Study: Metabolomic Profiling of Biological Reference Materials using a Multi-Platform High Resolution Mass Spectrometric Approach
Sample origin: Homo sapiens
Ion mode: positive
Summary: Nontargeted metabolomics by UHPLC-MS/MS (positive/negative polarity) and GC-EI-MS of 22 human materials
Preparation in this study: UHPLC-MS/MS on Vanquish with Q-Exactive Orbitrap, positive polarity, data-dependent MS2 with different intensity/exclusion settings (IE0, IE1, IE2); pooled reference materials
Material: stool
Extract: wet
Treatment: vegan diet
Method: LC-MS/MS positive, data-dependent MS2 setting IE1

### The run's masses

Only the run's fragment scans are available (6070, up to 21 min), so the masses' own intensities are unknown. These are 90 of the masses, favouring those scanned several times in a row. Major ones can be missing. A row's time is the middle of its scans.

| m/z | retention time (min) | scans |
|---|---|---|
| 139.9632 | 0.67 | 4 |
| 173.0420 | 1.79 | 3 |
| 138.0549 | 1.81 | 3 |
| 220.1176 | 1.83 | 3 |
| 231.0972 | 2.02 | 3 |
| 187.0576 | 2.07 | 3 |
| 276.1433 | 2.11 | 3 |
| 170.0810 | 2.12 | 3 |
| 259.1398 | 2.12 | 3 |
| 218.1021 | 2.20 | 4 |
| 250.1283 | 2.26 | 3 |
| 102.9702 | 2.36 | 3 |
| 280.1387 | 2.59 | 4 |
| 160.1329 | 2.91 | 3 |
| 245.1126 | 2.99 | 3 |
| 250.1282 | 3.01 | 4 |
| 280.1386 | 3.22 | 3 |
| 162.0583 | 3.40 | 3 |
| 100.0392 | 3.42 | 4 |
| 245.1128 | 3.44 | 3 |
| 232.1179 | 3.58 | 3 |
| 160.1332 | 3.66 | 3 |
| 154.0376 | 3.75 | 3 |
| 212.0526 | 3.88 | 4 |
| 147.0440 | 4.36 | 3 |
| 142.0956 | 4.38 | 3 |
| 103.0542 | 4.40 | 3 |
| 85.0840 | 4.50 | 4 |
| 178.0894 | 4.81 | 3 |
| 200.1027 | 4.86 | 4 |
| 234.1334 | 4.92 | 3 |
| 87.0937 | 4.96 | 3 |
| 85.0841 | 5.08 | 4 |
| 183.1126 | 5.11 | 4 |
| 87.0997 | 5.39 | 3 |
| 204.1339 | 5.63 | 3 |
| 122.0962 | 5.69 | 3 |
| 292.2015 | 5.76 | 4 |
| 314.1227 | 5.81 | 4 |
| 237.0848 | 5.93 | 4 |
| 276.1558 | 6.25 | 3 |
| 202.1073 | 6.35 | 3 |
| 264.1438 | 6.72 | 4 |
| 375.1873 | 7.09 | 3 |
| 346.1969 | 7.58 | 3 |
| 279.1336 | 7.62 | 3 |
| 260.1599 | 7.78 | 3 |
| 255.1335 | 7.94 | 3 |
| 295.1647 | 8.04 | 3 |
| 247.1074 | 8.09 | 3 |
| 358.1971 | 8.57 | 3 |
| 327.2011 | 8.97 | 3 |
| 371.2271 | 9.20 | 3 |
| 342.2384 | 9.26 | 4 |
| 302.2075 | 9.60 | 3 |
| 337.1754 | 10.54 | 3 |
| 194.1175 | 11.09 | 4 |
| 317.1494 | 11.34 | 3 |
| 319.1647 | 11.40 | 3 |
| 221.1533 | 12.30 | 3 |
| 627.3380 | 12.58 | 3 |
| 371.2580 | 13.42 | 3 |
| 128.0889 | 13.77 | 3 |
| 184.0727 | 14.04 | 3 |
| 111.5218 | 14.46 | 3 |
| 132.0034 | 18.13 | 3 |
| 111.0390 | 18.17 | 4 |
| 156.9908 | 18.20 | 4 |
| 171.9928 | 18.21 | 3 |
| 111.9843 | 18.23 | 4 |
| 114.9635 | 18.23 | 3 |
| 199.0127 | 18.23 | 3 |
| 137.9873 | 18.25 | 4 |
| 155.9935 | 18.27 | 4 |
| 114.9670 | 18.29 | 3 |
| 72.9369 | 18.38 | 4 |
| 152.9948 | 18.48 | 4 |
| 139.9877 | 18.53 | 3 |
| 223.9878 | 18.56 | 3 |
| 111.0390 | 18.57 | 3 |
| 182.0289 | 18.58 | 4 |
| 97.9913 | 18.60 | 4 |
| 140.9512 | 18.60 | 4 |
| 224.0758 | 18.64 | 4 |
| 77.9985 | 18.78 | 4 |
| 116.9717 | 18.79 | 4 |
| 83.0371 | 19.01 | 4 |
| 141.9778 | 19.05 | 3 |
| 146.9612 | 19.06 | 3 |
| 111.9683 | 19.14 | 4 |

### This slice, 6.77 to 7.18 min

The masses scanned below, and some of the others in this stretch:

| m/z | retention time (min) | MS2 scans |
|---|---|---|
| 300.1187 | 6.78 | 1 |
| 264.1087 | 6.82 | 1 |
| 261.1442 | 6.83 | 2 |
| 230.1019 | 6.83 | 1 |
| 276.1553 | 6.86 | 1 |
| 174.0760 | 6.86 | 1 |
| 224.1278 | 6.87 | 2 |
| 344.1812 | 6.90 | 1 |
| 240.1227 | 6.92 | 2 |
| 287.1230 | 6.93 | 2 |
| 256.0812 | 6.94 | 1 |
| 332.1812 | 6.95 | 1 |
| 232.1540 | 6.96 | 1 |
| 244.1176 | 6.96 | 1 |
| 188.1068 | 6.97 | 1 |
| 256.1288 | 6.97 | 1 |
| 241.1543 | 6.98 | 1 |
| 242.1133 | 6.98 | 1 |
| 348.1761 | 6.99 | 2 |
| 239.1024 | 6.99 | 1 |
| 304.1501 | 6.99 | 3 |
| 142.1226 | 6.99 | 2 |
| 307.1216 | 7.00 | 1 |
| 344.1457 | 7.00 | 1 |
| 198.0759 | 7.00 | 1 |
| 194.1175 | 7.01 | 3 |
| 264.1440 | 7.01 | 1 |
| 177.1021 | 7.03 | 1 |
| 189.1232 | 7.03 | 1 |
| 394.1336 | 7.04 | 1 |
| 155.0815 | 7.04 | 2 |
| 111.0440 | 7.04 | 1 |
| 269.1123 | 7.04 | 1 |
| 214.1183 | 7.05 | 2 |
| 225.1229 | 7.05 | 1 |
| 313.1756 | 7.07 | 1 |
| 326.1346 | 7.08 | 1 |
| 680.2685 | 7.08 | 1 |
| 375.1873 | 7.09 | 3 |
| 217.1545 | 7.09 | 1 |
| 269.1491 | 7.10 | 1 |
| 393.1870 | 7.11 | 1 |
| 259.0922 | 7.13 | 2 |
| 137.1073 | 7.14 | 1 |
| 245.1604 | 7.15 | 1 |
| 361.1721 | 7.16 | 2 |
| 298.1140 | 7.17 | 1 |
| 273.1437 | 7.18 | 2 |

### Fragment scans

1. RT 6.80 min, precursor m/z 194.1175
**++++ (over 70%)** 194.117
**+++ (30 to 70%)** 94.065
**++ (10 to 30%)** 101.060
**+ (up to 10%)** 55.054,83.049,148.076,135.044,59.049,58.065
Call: The ion is C11H16NO2+.
Peaks:
  194.117: precursor
  148.076: C9H10NO+
  101.060: C5H9O2+
  94.065: C6H8N+
  83.049: C5H7O+
  55.054: C4H7+

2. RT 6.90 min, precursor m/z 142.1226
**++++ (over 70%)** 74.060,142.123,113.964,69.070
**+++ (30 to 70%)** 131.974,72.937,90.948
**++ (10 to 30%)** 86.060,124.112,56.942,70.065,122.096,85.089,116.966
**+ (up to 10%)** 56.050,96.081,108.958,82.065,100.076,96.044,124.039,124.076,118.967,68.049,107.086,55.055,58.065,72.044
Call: The ion is C8H16NO+. May be an in-source fragment.
Peaks:
  142.123: precursor
  124.112: C8H14N+
  107.086: C8H11+
  100.076: C5H10NO+
  96.081: C6H10N+
  86.060: C4H8NO+
  82.065: C5H8N+
  74.060: C3H8NO+
  70.065: C4H8N+
  69.070: C5H9+
  68.049: C4H6N+
  56.050: C3H6N+

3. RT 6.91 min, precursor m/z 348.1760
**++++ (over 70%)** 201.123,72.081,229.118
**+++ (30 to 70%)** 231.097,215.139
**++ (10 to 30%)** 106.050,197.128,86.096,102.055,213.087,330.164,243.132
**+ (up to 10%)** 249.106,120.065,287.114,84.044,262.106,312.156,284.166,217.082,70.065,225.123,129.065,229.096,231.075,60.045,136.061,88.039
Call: Ion C14H26N3O7+, likely [M+H]+ of C14H25N3O7; structure open.
Peaks:
  312.156: C14H22N3O5+
  231.097: C9H15N2O5+
  229.118: C10H17N2O4+
  217.082: C8H13N2O5+
  215.139: C10H19N2O3+
  213.087: C9H13N2O4+
  201.123: C9H17N2O3+
  197.128: C10H17N2O2+
  120.065: C4H10NO3+
  106.050: C3H8NO3+
  102.055: C4H8NO2+
  86.096: C5H12N+
  84.044: C4H6NO+
  72.081: C4H10N+
  70.065: C4H8N+

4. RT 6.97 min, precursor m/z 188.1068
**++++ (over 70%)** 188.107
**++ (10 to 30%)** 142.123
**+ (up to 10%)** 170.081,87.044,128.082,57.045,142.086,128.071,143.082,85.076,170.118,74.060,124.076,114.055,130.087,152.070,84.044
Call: Best ion formula, uncertain: C12H14NO+.

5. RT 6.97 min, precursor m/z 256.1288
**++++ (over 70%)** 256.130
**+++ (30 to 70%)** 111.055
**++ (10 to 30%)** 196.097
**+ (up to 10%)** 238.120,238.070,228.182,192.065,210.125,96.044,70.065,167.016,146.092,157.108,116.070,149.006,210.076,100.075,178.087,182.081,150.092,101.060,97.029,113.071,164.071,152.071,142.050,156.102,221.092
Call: Ion C11H18N3O4+, likely [M+H]+ of C11H17N3O4; structure open.
Peaks:
  256.130: precursor
  210.076: C10H12NO4+
  196.097: C10H14NO3+
  192.065: C10H10NO3+
  182.081: C9H12NO3+
  178.087: C10H12NO2+
  150.092: C9H12NO+
  146.092: C5H12N3O2+
  116.070: C5H10NO2+
  111.055: C5H7N2O+
  100.075: C5H10NO+
  96.044: C5H6NO+
  70.065: C4H8N+

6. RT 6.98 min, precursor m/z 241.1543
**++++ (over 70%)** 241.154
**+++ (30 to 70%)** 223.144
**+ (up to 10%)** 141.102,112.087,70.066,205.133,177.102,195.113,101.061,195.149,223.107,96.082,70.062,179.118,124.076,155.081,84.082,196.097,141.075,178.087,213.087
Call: The ion is C12H21N2O3+.
Peaks:
  241.154: precursor
  223.144: C12H19N2O2+
  205.133: C12H17N2O+
  195.113: C10H15N2O2+
  177.102: C10H13N2O+
  141.102: C7H13N2O+
Possible structures for C12H20N2O3 [M+H]+ (probability):
  0.17 O=C(O)CCCCN1CCCC2C(=O)NCC21
  0.83 none of these

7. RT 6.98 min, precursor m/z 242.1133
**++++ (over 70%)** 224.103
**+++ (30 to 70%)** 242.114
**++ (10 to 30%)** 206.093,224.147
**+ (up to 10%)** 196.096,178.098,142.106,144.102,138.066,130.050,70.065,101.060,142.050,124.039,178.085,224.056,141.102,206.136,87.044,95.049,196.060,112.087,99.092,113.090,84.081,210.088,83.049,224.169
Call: [M+H]+ of C10H15N3O4; best candidate, uncertain: O=C(O)CCC(NCCc1c[nH]cn1)C(=O)O.
Peaks:
  242.114: precursor
  224.103: C10H14N3O3+
  206.093: C10H12N3O2+
  178.098: C9H12N3O+
  144.102: C7H14NO2+
  138.066: C6H8N3O+
Possible structures for C10H15N3O4 [M+H]+ (probability):
  0.50 O=C(O)CCC(NCCc1c[nH]cn1)C(=O)O
  0.09 2-imino-3-methylene-5-(carboxy-threoninyl)pyrrolidine, C=C1CC(C(=O)NC(C(=O)O)C(C)O)NC1=N
  0.06 O=C(O)CCCNC(Cc1cnc[nH]1)C(=O)O (in silico)
  0.35 none of these

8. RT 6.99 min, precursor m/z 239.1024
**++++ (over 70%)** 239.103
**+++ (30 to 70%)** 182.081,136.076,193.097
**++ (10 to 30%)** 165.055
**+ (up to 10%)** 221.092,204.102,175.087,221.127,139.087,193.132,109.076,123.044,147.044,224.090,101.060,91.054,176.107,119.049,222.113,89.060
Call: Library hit: Gly-Tyr; C11H14N2O4; [M+H]+; NCC(O)=NC(Cc1ccc(O)cc1)C(=O)O. Isomers are not excluded.
Peaks:
  239.103: precursor
  193.097: C10H13N2O2+
  182.081: C9H12NO3+
  165.055: C9H9O3+
  147.044: C9H7O2+
  136.076: C8H10NO+ tyrosine immonium
  123.044: C7H7O2+
  119.049: C8H7O+
  91.054: C7H7+ benzyl/tropylium

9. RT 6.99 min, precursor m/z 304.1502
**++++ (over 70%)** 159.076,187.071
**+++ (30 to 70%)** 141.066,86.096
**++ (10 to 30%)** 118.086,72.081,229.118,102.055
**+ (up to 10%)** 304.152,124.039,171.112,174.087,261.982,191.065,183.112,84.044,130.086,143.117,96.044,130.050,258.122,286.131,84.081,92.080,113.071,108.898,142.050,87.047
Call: Ion C12H22N3O6+, likely [M+H]+ of C12H21N3O6; structure open.
Peaks:
  304.152: precursor
  229.118: C10H17N2O4+
  191.065: C6H11N2O5+
  187.071: C7H11N2O4+
  183.112: C9H15N2O2+
  174.087: C6H12N3O3+
  171.112: C8H15N2O2+
  159.076: C6H11N2O3+
  141.066: C6H9N2O2+
  124.039: C6H6NO2+
  118.086: C5H12NO2+
  102.055: C4H8NO2+
  86.096: C5H12N+
  84.044: C4H6NO+
  72.081: C4H10N+

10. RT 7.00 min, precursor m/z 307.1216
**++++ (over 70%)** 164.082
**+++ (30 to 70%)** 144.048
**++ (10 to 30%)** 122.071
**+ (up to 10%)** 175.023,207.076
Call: Ion C14H19N4O2S+, likely [M]+ of C14H19N4O2S; structure open.
Peaks:
  164.082: C8H10N3O+
  144.048: C6H10NOS+
  122.071: C6H8N3+
Possible structures for C14H19N4O2S [M]+ (probability):
  0.20 CC(=O)Nc1nc(C)ncc1C[n+]1csc(CCO)c1C (in silico)
  0.09 CC(=O)OCCc1sc[n+](Cc2cnc(C)nc2N)c1C
  0.03 CC(=O)Nc1ccc(C[n+]2csc(CCO)c2C)c(N)n1
  0.68 none of these

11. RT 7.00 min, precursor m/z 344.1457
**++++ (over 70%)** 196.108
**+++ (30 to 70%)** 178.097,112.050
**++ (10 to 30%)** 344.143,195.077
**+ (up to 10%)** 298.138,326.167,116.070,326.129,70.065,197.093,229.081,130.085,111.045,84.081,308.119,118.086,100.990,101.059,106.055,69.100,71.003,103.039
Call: Low-mass fragments fit 116.070 C5H10NO2+, 112.050 C4H6N3O+. Ranked ion formulas (unconfirmed): C14H22N3O7+, score 0.43. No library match.

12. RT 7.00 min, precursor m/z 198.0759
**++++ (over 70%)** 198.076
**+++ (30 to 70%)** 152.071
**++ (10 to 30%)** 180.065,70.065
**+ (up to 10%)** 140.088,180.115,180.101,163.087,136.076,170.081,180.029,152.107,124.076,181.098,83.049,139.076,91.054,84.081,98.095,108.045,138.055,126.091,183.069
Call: The ion is C9H12NO4+.
Peaks:
  198.076: precursor
  180.065: C9H10NO3+
  170.081: C8H12NO3+
  152.071: C8H10NO2+
  136.076: C8H10NO+
  124.076: C7H10NO+
  70.065: C4H8N+

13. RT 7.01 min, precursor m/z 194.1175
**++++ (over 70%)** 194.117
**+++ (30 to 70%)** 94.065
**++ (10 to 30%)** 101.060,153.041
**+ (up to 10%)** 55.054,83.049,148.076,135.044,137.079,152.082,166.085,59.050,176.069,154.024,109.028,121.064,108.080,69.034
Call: The ion is C11H16NO2+.
Peaks:
  194.117: precursor
  148.076: C9H10NO+
  101.060: C5H9O2+
  94.065: C6H8N+
  83.049: C5H7O+
  55.054: C4H7+

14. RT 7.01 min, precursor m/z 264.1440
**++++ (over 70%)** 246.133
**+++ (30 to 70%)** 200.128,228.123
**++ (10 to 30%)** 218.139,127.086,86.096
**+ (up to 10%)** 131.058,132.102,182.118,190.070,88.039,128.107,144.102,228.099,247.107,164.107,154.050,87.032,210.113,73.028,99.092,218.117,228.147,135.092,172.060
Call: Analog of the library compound (CC(C)CC(NC(C=O)C(O)C(O)C(O)CO)C(=O)O); mass difference -30.0106, -CH2O. Likely C11H21NO6, observed as [M+H]+. The formula is firmer than the structure.
Peaks:
  246.133: C11H20NO5+
  228.123: C11H18NO4+
  218.139: C10H20NO4+
  210.113: C11H16NO3+
  200.128: C10H18NO3+
  190.070: C7H12NO5+
  182.118: C10H16NO2+
  164.107: C10H14NO+
  144.102: C7H14NO2+
  132.102: C6H14NO2+
  128.107: C7H14NO+
  88.039: C3H6NO2+
  86.096: C5H12N+

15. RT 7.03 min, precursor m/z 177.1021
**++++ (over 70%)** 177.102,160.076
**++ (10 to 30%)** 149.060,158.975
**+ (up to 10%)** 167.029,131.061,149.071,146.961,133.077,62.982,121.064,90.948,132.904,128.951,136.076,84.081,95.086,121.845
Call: Ion C10H13N2O+, likely [M+H]+ of C10H12N2O; structure open.
Peaks:
  177.102: precursor
  160.076: C10H10NO+
  149.071: C8H9N2O+
  136.076: C8H10NO+
  131.061: C8H7N2+
  121.064: C8H9O+
  95.086: C7H11+
  84.081: C5H10N+
Possible structures for C10H12N2O [M+H]+ (probability):
  0.06 4-Hydroxytryptamine, NCCc1c[nH]c2cccc(O)c12
  0.06 3-amino-1,6-dimethyl-3H-indol-2-one, Cc1ccc2c(c1)N(C)C(=O)C2N
  0.88 none of these

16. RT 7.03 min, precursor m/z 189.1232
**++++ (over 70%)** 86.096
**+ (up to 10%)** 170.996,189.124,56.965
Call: Ion C8H17N2O3+, likely [M+H]+ of C8H16N2O3; structure open.
Peaks:
  189.124: precursor
  86.096: C5H12N+
Possible structures for C8H16N2O3 [M+H]+ (probability):
  0.10 CCCNC(C)C(=O)NCC(=O)O (in silico)
  0.06 Gly-Leu, CC(C)CC(NC(=O)CN)C(=O)O
  0.84 none of these

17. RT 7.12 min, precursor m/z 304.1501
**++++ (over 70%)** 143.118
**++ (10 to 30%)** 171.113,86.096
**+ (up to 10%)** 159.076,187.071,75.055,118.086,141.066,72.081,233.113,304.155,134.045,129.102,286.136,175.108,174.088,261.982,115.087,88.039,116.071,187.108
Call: Ion C12H22N3O6+, likely [M+H]+ of C12H21N3O6; structure open.
Peaks:
  187.071: C7H11N2O4+
  171.113: C8H15N2O2+
  159.076: C6H11N2O3+
  143.118: C7H15N2O+
  141.066: C6H9N2O2+
  118.086: C5H12NO2+
  86.096: C5H12N+
  75.055: C2H7N2O+
Possible structures for C12H21N3O6 [M+H]+ (probability):
  0.09 Gly-Ile-Asp, CCC(C)C(NC(=O)CN)C(=O)NC(CC(=O)O)C(=O)O
  0.04 Gly-Leu-Asp, CC(C)CC(NC(=O)CN)C(=O)NC(CC(=O)O)C(=O)O
  0.87 none of these

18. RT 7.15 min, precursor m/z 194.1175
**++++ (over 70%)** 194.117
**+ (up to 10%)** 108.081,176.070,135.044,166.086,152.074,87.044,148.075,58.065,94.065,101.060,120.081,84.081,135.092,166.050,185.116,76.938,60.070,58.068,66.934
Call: Ion C11H16NO2+, likely [M+H]+ of C11H15NO2; structure open.
Peaks:
  194.117: precursor
  166.086: C9H12NO2+
  148.075: C9H10NO+
  135.044: C8H7O2+
  120.081: C8H10N+
  108.081: C7H10N+
  101.060: C5H9O2+
  94.065: C6H8N+
  87.044: C4H7O2+
  84.081: C5H10N+
  58.065: C3H8N+
Possible structures for C11H15NO2 [M+H]+ (probability):
  0.14 ethyl 2-cyano-2-prop-2-enylpent-4-enoate, C=CCC(C#N)(CC=C)C(=O)OCC
  0.11 ethyl 4-prop-2-enyl-4H-pyridine-1-carboxylate, C=CCC1C=CN(C(=O)OCC)C=C1
  0.75 none of these

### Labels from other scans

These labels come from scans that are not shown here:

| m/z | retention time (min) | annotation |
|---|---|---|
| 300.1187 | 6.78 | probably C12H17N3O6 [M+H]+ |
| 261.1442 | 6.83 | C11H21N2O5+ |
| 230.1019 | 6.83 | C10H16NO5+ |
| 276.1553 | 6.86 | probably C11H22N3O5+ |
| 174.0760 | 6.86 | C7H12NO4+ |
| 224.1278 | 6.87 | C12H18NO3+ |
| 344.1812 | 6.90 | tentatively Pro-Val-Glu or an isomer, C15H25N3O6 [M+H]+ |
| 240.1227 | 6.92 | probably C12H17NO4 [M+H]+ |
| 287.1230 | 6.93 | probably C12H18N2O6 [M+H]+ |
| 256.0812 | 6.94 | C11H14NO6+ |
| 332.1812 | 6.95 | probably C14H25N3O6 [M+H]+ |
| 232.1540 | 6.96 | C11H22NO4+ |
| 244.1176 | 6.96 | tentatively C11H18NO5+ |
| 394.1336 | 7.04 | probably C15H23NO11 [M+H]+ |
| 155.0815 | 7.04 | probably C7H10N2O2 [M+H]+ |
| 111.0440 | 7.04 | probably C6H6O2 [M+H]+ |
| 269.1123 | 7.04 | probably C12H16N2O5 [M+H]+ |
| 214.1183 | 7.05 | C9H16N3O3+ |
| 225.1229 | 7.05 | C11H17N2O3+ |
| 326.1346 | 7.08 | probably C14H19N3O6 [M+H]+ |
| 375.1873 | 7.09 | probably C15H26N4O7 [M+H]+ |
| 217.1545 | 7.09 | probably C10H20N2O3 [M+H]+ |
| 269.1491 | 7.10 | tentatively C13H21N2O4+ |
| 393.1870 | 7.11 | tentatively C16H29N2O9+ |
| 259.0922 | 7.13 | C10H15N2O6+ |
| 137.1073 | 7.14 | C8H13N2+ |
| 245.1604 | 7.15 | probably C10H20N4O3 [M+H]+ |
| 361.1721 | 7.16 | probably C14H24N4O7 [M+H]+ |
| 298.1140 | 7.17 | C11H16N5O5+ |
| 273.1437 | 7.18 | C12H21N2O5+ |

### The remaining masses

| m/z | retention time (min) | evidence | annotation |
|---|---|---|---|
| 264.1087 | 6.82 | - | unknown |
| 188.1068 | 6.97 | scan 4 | tentatively C12H14NO+ |
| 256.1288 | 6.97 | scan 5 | probably C11H17N3O4 [M+H]+ |
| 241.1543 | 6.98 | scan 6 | C12H21N2O3+ |
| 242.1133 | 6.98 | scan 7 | tentatively O=C(O)CCC(NCCc1c[nH]cn1)C(=O)O, C10H15N3O4 [M+H]+ |
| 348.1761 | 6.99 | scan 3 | probably C14H25N3O7 [M+H]+ |
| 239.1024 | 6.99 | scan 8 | putatively Gly-Tyr, C11H14N2O4 [M+H]+ |
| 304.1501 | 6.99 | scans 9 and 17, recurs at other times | probably C12H21N3O6 [M+H]+ (perhaps background, or a peak's tail) |
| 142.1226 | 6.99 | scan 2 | C8H16NO+ |
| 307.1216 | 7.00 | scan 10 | probably C14H19N4O2S [M]+ |
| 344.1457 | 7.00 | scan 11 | unknown |
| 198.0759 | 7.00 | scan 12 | C9H12NO4+ |
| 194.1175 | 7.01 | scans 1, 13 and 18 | probably C11H15NO2 [M+H]+ |
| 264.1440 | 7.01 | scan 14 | probably C11H21NO6 [M+H]+ |
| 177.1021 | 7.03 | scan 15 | probably C10H12N2O [M+H]+ |
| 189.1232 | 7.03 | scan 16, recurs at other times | probably C8H16N2O3 [M+H]+ (perhaps background, or a peak's tail) |
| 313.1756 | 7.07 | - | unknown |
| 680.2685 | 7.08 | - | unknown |